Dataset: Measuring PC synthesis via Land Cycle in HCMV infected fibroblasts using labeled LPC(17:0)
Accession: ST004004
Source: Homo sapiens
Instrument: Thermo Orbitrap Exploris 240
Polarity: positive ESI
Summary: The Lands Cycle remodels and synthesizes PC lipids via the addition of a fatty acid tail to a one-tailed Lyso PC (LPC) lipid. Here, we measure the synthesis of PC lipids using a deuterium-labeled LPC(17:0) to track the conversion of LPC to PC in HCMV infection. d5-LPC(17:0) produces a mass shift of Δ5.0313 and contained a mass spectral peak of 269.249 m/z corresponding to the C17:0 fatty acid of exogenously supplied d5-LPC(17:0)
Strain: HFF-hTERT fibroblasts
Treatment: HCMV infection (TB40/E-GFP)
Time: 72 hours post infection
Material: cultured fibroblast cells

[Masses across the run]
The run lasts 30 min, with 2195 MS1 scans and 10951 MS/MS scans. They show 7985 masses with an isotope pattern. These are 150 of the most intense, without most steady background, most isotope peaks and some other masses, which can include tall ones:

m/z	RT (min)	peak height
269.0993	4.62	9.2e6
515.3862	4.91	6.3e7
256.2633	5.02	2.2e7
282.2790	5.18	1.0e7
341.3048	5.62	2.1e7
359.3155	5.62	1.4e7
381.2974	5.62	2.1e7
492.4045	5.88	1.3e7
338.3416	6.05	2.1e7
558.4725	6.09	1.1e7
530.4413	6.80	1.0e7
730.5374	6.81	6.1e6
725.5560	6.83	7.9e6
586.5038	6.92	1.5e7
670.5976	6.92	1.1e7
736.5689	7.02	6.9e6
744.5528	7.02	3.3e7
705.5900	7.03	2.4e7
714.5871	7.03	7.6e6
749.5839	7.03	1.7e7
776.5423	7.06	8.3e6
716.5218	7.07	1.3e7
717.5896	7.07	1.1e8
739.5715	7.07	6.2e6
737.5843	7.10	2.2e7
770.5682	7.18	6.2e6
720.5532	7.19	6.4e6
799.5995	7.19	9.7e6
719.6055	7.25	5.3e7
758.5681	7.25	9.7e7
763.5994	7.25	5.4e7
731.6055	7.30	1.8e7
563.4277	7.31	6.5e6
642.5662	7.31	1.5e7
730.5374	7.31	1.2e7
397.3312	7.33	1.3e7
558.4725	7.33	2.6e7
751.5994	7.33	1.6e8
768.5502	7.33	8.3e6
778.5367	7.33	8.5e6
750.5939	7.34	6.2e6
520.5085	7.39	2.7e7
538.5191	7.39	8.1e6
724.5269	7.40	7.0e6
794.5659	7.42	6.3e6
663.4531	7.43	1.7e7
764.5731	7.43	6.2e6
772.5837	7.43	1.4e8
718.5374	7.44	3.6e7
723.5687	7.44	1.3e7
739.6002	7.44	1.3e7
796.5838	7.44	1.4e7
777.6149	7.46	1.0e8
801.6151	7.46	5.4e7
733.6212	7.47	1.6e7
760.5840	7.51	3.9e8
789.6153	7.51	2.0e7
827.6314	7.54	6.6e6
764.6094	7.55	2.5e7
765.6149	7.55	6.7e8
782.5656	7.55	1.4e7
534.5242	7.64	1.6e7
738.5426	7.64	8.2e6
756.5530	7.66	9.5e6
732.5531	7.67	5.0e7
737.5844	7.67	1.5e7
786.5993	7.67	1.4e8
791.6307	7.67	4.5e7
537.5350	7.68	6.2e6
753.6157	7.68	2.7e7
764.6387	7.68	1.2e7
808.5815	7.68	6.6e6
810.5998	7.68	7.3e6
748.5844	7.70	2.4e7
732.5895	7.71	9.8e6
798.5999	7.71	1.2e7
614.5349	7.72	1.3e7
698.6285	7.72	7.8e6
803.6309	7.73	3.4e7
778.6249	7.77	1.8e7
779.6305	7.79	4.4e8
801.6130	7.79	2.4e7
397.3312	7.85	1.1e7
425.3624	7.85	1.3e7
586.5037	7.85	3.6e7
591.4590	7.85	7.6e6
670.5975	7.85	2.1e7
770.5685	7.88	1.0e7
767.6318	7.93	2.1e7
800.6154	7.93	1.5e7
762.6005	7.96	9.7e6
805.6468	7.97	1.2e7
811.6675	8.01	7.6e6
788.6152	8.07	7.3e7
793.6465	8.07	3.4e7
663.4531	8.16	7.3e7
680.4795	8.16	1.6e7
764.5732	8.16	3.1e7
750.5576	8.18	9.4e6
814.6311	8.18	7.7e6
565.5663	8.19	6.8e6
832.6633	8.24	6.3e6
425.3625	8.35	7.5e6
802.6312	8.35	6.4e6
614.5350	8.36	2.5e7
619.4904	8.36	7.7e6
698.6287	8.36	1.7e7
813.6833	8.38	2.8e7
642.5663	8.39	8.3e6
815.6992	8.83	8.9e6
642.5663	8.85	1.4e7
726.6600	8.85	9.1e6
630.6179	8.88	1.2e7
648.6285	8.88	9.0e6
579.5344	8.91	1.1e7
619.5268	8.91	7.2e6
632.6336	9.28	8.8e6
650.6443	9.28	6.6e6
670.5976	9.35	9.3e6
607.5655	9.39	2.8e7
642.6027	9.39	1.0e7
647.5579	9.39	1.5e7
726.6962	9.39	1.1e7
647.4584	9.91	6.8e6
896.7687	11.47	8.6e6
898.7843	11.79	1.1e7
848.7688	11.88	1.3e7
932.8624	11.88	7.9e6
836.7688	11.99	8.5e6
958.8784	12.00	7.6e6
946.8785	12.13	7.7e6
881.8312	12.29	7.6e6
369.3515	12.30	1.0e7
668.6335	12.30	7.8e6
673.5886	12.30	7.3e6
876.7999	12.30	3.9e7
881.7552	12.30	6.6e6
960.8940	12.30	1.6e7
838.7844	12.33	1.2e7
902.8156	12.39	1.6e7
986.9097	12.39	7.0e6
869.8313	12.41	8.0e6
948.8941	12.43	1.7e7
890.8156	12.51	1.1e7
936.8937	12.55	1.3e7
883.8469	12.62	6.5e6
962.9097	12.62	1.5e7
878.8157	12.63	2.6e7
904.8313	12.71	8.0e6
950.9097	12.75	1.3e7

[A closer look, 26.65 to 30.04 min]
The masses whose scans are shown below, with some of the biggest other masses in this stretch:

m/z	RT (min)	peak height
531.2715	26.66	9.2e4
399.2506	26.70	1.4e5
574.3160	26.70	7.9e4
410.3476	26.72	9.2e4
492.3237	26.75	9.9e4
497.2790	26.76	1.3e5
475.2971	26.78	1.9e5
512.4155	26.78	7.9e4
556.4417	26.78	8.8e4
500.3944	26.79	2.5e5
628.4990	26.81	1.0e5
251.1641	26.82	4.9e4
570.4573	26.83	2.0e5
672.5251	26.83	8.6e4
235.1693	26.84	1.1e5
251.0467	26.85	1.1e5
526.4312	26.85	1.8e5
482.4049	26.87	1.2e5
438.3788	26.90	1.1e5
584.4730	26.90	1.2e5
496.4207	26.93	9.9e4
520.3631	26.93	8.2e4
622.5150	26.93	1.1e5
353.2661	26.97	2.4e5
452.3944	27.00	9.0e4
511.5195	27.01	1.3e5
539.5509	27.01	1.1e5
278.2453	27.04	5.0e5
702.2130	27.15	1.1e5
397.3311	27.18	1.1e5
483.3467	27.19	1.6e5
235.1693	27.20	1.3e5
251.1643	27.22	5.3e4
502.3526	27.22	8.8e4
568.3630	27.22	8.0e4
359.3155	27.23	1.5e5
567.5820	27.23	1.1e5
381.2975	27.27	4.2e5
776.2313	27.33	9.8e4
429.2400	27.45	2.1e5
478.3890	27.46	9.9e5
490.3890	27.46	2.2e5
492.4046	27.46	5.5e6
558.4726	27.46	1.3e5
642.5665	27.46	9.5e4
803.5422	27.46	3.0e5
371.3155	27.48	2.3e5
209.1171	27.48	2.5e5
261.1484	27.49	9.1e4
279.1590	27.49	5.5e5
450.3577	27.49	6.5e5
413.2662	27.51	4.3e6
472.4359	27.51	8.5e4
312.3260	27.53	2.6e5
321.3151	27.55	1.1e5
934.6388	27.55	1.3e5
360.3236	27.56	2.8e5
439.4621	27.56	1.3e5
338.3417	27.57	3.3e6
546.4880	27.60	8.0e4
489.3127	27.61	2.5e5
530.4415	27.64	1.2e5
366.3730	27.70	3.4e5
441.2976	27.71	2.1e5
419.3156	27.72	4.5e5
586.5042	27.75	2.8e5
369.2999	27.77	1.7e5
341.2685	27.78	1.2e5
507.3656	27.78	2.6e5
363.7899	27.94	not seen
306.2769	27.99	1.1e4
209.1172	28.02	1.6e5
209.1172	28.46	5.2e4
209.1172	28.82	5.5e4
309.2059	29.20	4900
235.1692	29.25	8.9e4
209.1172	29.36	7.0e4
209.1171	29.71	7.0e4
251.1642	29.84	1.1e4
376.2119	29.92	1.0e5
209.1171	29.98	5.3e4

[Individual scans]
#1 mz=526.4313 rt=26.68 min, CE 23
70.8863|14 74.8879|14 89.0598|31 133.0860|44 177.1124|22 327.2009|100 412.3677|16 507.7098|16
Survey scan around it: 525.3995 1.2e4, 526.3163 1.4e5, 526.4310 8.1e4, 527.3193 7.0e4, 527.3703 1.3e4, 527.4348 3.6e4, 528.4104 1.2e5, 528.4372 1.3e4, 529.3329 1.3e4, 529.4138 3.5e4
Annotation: C27H60NO8+; most likely C27H56O8 as [M+NH4]+. No structure assigned.
Chance of each structure for C27H56O8 [M+NH4]+:
- CCCCCCCCCCCCCOCCOCCOCCOCCOCCOCCOCCO 0.19
- CCCCCCCCCCCC(C)OCCOCCOCCOCCOCCOCCOCCO (in silico) 0.10
- not listed 0.71
Fragment ions:
- 327.2009 C14H31O8+ loss of C13H29N

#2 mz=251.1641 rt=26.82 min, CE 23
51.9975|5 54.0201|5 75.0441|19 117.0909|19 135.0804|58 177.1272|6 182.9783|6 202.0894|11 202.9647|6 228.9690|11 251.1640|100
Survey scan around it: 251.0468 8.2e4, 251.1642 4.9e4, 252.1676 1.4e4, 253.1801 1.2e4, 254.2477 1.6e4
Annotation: Composition C15H23O3+; not identified further.
Fragment ions:
- 75.0441 C3H7O2+ loss of C12H16O
- 117.0909 C6H13O2+ loss of C9H10O
- 135.0804 C9H11O+ loss of C6H12O2
- 177.1272 C12H17O+ loss of C3H6O2
- 251.1640 precursor

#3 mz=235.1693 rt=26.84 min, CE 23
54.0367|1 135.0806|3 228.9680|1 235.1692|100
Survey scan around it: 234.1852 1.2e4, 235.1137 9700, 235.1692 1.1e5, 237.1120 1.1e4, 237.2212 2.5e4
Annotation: Composition C15H23O2+; not identified further.
Fragment ions:
- 135.0806 C9H11O+ loss of C6H12O
- 235.1692 precursor

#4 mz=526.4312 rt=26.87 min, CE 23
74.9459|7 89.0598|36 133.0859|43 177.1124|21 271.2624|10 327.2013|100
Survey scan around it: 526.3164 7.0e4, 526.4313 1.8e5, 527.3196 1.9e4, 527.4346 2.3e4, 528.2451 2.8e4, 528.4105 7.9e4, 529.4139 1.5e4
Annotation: C27H60NO8+; most likely C27H56O8 as [M+NH4]+. No structure assigned.
Chance of each structure for C27H56O8 [M+NH4]+:
- CCCCCCCCCCCCCOCCOCCOCCOCCOCCOCCOCCO 0.19
- CCCCCCCCCCCC(C)OCCOCCOCCOCCOCCOCCOCCO (in silico) 0.10
- not listed 0.71
Fragment ions:
- 271.2624 C17H35O2+
- 327.2013 C14H31O8+ loss of C13H29N

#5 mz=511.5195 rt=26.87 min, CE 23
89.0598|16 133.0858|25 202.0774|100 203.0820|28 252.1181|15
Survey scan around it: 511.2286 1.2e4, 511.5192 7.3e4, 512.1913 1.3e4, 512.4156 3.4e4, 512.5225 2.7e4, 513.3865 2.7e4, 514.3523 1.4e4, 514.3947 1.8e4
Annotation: No annotation.

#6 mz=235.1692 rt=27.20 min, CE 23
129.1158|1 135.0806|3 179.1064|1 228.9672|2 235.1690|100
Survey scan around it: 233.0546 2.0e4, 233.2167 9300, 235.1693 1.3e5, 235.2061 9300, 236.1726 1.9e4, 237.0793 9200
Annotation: Composition C15H23O2+; not identified further.
Fragment ions:
- 135.0806 C9H11O+ loss of C6H12O
- 179.1064 C11H15O2+ loss of C4H8
- 235.1690 precursor

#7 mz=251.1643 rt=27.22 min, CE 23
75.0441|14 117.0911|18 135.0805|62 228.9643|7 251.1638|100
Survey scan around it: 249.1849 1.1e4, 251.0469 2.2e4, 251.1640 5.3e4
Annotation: Composition C15H23O3+; not identified further.
Fragment ions:
- 75.0441 C3H7O2+ loss of C12H16O
- 117.0911 C6H13O2+ loss of C9H10O
- 135.0805 C9H11O+ loss of C6H12O2
- 251.1638 precursor

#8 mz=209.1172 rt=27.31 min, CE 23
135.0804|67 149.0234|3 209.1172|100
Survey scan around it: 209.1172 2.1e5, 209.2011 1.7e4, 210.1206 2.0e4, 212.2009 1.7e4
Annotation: Composition C12H17O3+; not identified further.
Fragment ions:
- 135.0804 C9H11O+ loss of C3H6O2
- 209.1172 precursor

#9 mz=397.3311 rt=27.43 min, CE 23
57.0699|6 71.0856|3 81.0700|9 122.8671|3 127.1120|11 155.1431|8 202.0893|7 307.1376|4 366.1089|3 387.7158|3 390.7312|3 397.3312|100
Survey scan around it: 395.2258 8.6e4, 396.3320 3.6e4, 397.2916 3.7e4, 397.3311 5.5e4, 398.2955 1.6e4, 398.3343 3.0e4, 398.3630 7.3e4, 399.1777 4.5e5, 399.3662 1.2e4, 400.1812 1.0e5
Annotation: Composition C24H45O4+; not identified further.
Chance of each structure for C24H44O4 [M+H]+:
- bis(2-ethylhexyl) cyclohexane-1,2-dicarboxylate, CCCCC(CC)COC(=O)C1CCCCC1C(=O)OCC(CC)CCCC 0.20
- bis(6-methylheptyl) cyclohexane-1,2-dicarboxylate, CC(C)CCCCCOC(=O)C1CCCCC1C(=O)OCCCCCC(C)C 0.14
- CC(C)CCCCCCCCCOC(=O)C1CCCCC1C(=O)OCC(C)C 0.10
- bis(2-methylheptyl) cyclohexane-1,2-dicarboxylate, CCCCCC(C)COC(=O)C1CCCCC1C(=O)OCC(C)CCCCC 0.06
- not listed 0.50
Fragment ions:
- 57.0699 C4H9+
- 71.0856 C5H11+
- 81.0700 C6H9+
- 127.1120 C8H15O+
- 155.1431 C10H19O+
- 397.3312 precursor

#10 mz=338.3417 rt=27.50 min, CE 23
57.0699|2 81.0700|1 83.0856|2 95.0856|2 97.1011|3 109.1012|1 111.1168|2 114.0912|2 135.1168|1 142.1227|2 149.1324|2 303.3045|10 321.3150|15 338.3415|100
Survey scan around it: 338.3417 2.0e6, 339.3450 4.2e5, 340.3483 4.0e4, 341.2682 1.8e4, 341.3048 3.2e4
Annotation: C22H44NO+; most likely C22H43NO as [M+H]+. No structure assigned. Likely class: Fatty Acyls.
Fragment ions:
- 57.0699 C4H9+
- 81.0700 C6H9+
- 83.0856 C6H11+
- 95.0856 C7H11+
- 97.1011 C7H13+
- 109.1012 C8H13+
- 111.1168 C8H15+
- 114.0912 C6H12NO+
- 135.1168 C10H15+
- 142.1227 C8H16NO+ loss of C14H28
- 149.1324 C11H17+
- 303.3045 C22H39+ loss of H2O + NH3
- 321.3150 C22H41O+ loss of NH3
- 338.3415 precursor

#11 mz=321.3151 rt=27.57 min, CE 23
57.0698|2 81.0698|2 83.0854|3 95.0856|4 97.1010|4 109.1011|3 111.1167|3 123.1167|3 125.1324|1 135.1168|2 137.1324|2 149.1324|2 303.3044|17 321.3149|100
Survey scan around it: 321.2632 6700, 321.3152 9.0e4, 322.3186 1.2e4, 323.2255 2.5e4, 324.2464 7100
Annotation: Comes out with scan 10, and together they fit one molecule, C22H43NO, as [M+H]+ there and [M+H-NH3]+ here. That would make the ion C22H41O+.
Fragment ions:
- 57.0698 C4H9+
- 81.0698 C6H9+
- 83.0854 C6H11+
- 95.0856 C7H11+
- 97.1010 C7H13+
- 109.1011 C8H13+
- 111.1167 C8H15+
- 123.1167 C9H15+ loss of C13H26O
- 125.1324 C9H17+ loss of C13H24O
- 135.1168 C10H15+ loss of C12H26O
- 137.1324 C10H17+ loss of C12H24O
- 149.1324 C11H17+ loss of C11H24O
- 303.3044 C22H39+ loss of H2O
- 321.3149 precursor

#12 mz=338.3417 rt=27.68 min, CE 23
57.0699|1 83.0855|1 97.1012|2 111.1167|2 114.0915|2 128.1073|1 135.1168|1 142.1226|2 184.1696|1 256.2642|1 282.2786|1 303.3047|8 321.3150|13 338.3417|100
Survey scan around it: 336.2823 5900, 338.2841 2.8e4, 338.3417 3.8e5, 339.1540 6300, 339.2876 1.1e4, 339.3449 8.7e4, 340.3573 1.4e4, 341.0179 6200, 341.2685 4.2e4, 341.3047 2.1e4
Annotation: C22H44NO+; most likely C22H43NO as [M+H]+. No structure assigned.
Fragment ions:
- 57.0699 C4H9+
- 83.0855 C6H11+
- 97.1012 C7H13+
- 111.1167 C8H15+
- 114.0915 C6H12NO+
- 128.1073 C7H14NO+
- 135.1168 C10H15+
- 142.1226 C8H16NO+ loss of C14H28
- 184.1696 C11H22NO+ loss of C11H22
- 256.2642 C16H34NO+ loss of C6H10
- 282.2786 C18H36NO+ loss of C4H8
- 303.3047 C22H39+ loss of H2O + NH3
- 321.3150 C22H41O+ loss of NH3
- 338.3417 precursor

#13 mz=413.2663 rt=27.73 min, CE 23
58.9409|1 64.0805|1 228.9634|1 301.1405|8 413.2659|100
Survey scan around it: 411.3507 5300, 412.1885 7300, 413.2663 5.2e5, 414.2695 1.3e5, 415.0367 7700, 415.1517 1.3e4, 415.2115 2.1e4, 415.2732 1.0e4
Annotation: Composition C24H38NaO4+; not identified further. Likely class: Benzene and substituted derivatives.
Chance of each structure for C24H38O4 [M+Na]+:
- Dioctyl Phthalate, CCCCCCCCOC(=O)c1ccccc1C(=O)OCCCCCCCC 0.37
- Diisooctyl phthalate, CC(C)CCCCCOC(=O)c1ccccc1C(=O)OCCCCCC(C)C 0.11
- not listed 0.52
Fragment ions:
- 301.1405 C16H22NaO4+ loss of C8H16
- 413.2659 precursor

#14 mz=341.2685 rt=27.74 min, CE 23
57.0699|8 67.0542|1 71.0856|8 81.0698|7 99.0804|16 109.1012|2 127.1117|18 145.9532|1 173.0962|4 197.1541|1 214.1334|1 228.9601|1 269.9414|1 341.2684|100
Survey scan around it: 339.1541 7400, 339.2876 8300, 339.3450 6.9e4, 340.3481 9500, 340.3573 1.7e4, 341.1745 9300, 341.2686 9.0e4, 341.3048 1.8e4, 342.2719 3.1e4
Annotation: Composition C20H37O4+; not identified further.
Fragment ions:
- 57.0699 C4H9+
- 67.0542 C5H7+
- 71.0856 C5H11+
- 81.0698 C6H9+
- 99.0804 C6H11O+
- 109.1012 C8H13+
- 127.1117 C8H15O+
- 173.0962 C12H13O+
- 197.1541 C12H21O2+ loss of C8H16O2
- 341.2684 precursor

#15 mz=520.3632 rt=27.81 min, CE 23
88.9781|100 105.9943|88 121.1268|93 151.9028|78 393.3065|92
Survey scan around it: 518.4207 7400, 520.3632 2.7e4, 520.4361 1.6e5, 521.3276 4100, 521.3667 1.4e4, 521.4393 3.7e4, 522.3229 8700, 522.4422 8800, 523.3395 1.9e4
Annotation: Best ion formula, uncertain: C30H50NO6+. Much of the strong signal is not assigned to this ion. The spectrum may be mixed.

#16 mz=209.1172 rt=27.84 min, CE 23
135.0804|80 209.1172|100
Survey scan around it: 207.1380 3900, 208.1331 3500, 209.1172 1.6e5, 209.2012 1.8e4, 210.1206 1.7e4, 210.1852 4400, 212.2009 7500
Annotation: Composition C12H17O3+; not identified further.
Fragment ions:
- 135.0804 C9H11O+ loss of C3H6O2
- 209.1172 precursor

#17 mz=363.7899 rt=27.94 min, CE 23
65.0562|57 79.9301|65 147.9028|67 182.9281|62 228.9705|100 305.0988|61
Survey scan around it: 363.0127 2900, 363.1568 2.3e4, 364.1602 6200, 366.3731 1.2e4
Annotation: Likely inorganic or metal-containing ion.

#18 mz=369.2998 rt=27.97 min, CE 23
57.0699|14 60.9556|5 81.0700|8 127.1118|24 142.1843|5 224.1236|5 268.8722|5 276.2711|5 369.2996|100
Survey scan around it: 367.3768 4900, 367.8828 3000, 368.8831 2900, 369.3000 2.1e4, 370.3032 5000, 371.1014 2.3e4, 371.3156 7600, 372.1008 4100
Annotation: Composition C22H41O4+; not identified further.
Fragment ions:
- 57.0699 C4H9+
- 81.0700 C6H9+
- 127.1118 C8H15O+
- 369.2996 precursor

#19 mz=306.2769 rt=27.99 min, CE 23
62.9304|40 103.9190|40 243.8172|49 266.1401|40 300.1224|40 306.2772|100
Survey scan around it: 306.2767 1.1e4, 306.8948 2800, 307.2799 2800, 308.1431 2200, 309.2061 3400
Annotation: Best ion formula, uncertain: C18H37NNaO+. Another ion of the same compound would help confirm this. Much of the strong signal is not assigned to this ion.

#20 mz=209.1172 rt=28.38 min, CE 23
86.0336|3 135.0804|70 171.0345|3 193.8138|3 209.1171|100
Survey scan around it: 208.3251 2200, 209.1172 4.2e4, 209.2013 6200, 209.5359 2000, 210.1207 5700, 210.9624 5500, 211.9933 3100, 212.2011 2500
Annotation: Composition C12H17O3+; not identified further.
Chance of each structure for C12H16O3 [M+H]+:
- ethyl 2-(4-methoxyphenyl)propanoate, CCOC(=O)C(C)c1ccc(OC)cc1 0.10
- not listed 0.90
Fragment ions:
- 135.0804 C9H11O+ loss of C3H6O2
- 209.1171 precursor

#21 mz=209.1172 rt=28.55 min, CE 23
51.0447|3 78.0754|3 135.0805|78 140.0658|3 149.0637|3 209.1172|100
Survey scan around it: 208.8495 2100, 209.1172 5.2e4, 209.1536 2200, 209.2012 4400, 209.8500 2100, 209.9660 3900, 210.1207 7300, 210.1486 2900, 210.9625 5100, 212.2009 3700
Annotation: Composition C12H17O3+; not identified further.
Fragment ions:
- 135.0805 C9H11O+ loss of C3H6O2
- 209.1172 precursor

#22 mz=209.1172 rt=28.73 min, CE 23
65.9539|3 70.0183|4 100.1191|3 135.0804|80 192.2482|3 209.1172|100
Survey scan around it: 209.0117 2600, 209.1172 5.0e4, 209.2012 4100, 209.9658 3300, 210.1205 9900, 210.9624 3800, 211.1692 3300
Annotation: Composition C12H17O3+; not identified further.
Chance of each structure for C12H16O3 [M+H]+:
- ethyl 2-(4-methoxyphenyl)propanoate, CCOC(=O)C(C)c1ccc(OC)cc1 0.15
- not listed 0.85
Fragment ions:
- 135.0804 C9H11O+ loss of C3H6O2
- 209.1172 precursor

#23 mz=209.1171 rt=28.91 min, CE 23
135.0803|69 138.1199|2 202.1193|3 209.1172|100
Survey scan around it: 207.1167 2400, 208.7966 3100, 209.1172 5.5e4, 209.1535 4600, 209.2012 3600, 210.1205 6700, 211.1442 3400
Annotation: Composition C12H17O3+; not identified further.
Fragment ions:
- 135.0803 C9H11O+ loss of C3H6O2
- 209.1172 precursor

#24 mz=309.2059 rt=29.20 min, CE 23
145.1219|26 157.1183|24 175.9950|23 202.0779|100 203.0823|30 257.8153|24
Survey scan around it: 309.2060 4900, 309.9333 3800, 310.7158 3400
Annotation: Best ion formula, uncertain: C18H29O4+. Much of the strong signal is not assigned to this ion.

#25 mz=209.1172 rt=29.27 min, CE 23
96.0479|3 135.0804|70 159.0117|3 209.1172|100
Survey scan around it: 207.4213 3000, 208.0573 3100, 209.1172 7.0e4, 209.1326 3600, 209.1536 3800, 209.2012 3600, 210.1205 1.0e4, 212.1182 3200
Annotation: Composition C12H17O3+; not identified further.
Chance of each structure for C12H16O3 [M+H]+:
- ethyl 2-(4-methoxyphenyl)propanoate, CCOC(=O)C(C)c1ccc(OC)cc1 0.15
- not listed 0.85
Fragment ions:
- 135.0804 C9H11O+ loss of C3H6O2
- 209.1172 precursor

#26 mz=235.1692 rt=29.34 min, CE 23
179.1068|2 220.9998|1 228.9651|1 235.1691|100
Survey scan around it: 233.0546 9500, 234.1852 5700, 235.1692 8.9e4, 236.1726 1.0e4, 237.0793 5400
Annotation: Composition C15H23O2+; not identified further.
Fragment ions:
- 179.1068 C11H15O2+ loss of C4H8
- 235.1691 precursor

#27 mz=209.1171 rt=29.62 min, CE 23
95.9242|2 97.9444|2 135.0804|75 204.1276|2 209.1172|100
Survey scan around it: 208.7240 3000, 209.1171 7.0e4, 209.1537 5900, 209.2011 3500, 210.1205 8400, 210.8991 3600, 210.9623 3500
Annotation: Composition C12H17O3+; not identified further.
Fragment ions:
- 135.0804 C9H11O+ loss of C3H6O2
- 209.1172 precursor

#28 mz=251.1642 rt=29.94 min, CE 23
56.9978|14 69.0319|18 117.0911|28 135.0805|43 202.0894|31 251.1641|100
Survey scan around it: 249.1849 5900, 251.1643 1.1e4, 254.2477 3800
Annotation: Composition C15H23O3+; not identified further.
Fragment ions:
- 56.9978 C2HO2+ loss of C13H22O
- 117.0911 C6H13O2+ loss of C9H10O
- 135.0805 C9H11O+ loss of C6H12O2
- 251.1641 precursor

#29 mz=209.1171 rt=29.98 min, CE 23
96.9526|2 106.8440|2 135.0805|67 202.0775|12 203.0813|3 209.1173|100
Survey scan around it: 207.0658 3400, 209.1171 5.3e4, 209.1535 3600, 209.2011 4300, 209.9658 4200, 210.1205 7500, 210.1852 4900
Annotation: Composition C12H17O3+; not identified further.
Chance of each structure for C12H16O3 [M+H]+:
- ethyl 2-(4-methoxyphenyl)propanoate, CCOC(=O)C(C)c1ccc(OC)cc1 0.10
- not listed 0.90
Fragment ions:
- 135.0805 C9H11O+ loss of C3H6O2
- 209.1173 precursor

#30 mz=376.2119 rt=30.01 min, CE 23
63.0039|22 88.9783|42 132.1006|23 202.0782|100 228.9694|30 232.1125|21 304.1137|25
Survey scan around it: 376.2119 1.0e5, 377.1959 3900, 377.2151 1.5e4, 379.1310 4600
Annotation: Best ion formula, uncertain: C21H30NO5+. Another ion of the same compound would help confirm this. Much of the strong signal is not assigned to this ion.

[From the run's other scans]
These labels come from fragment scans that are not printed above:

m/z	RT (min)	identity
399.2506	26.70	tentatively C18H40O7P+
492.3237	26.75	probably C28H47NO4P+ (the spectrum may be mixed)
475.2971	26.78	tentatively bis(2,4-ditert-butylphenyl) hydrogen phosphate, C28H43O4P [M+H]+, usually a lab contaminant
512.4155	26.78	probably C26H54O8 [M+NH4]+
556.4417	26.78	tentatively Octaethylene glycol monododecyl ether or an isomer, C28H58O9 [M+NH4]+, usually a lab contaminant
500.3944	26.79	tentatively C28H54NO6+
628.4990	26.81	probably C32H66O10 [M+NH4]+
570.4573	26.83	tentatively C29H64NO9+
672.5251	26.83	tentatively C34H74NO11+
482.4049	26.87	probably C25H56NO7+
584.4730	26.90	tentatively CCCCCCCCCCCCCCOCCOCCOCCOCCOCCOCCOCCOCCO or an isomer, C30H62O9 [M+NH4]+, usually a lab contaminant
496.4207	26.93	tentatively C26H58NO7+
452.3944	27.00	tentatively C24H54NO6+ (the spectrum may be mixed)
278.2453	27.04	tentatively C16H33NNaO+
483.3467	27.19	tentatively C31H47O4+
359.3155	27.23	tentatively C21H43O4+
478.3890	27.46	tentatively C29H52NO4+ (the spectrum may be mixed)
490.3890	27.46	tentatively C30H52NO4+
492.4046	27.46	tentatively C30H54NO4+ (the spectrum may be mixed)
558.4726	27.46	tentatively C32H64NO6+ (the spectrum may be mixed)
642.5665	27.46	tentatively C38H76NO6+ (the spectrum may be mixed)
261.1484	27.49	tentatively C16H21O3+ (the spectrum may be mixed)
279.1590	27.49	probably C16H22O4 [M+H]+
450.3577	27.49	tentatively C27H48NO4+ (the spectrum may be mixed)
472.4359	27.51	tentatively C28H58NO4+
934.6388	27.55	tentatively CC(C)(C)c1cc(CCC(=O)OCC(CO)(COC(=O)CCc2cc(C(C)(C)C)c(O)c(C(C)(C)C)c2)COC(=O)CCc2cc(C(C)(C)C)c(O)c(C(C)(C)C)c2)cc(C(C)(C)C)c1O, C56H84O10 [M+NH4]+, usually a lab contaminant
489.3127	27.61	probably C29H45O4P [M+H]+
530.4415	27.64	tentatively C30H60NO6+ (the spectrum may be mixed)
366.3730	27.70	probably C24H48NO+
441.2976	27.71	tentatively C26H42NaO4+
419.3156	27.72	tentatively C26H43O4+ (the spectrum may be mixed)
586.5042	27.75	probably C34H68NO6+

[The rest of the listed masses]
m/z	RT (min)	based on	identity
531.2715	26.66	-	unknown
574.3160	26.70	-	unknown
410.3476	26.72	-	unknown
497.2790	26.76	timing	probably [M+Na]+ of the molecule that gives 475.2971 (C28H43O4P), usually a lab contaminant
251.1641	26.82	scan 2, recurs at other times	C15H23O3+ (perhaps background, or a peak's tail)
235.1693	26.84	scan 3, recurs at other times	C15H23O2+ (perhaps background, or a peak's tail)
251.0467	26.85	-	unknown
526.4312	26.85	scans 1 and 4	probably C27H56O8 [M+NH4]+
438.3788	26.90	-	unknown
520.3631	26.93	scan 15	tentatively C30H50NO6+ (the spectrum may be mixed)
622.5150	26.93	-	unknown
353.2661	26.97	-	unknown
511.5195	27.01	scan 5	unknown
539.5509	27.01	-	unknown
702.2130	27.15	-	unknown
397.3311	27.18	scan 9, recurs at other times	C24H45O4+ (perhaps background, or a peak's tail)
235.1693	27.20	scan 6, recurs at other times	C15H23O2+ (perhaps background, or a peak's tail)
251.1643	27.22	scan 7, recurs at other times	C15H23O3+ (perhaps background, or a peak's tail)
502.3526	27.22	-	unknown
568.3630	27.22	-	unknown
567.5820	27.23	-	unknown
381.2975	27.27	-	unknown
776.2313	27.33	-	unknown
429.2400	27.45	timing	probably [M+K]+ of the molecule that gives 413.2662 (C24H38O4)
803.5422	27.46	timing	probably [2M+Na]+ of the molecule that gives 413.2662 (C24H38O4)
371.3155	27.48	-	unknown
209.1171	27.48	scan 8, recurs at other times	C12H17O3+ (perhaps background, or a peak's tail)
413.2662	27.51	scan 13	C24H38NaO4+, which with 429.2400 and 803.5422 fits [M+Na]+ of C24H38O4
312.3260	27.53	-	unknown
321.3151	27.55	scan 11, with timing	probably [M+H-NH3]+ of the molecule that gives 338.3417 (C22H43NO)
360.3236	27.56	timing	probably [M+Na]+ of the molecule that gives 338.3417 (C22H43NO)
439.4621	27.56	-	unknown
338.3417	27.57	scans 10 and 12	probably C22H43NO [M+H]+
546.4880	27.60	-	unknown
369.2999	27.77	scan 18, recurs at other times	C22H41O4+ (perhaps background, or a peak's tail)
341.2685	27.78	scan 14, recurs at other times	C20H37O4+ (perhaps background, or a peak's tail)
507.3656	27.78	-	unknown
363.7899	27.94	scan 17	probably an inorganic or metal-containing ion (not in the survey scan, so doubtful)
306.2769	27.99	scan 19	tentatively C18H37NNaO+ (the spectrum may be mixed)
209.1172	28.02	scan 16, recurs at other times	C12H17O3+ (perhaps background, or a peak's tail)
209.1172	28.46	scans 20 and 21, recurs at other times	C12H17O3+ (perhaps background, or a peak's tail)
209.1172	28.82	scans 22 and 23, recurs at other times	C12H17O3+ (perhaps background, or a peak's tail)
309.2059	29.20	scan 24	tentatively C18H29O4+ (the spectrum may be mixed)
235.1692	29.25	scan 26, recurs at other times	C15H23O2+ (perhaps background, or a peak's tail)
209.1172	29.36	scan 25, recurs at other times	C12H17O3+ (perhaps background, or a peak's tail)
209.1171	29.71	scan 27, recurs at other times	C12H17O3+ (perhaps background, or a peak's tail)
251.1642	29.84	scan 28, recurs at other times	C15H23O3+ (perhaps background, or a peak's tail)
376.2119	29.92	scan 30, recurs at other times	tentatively C21H30NO5+ (the spectrum may be mixed) (perhaps background, or a peak's tail)
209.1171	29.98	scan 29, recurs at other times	C12H17O3+ (perhaps background, or a peak's tail)

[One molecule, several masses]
- At 26.78 min, 2 masses probably come from one molecule, tentatively bis(2,4-ditert-butylphenyl) hydrogen phosphate (C28H43O4P), usually a lab contaminant: 475.2971 [M+H]+ and 497.2790 [M+Na]+.
- At 27.51 min, 3 masses probably come from one molecule, C24H38O4: 413.2662 [M+Na]+, 429.2400 [M+K]+ and 803.5422 [2M+Na]+.
- At 27.57 min, 3 masses probably come from one molecule, C22H43NO: 338.3417 [M+H]+, 360.3236 [M+Na]+ and 321.3151 [M+H-NH3]+.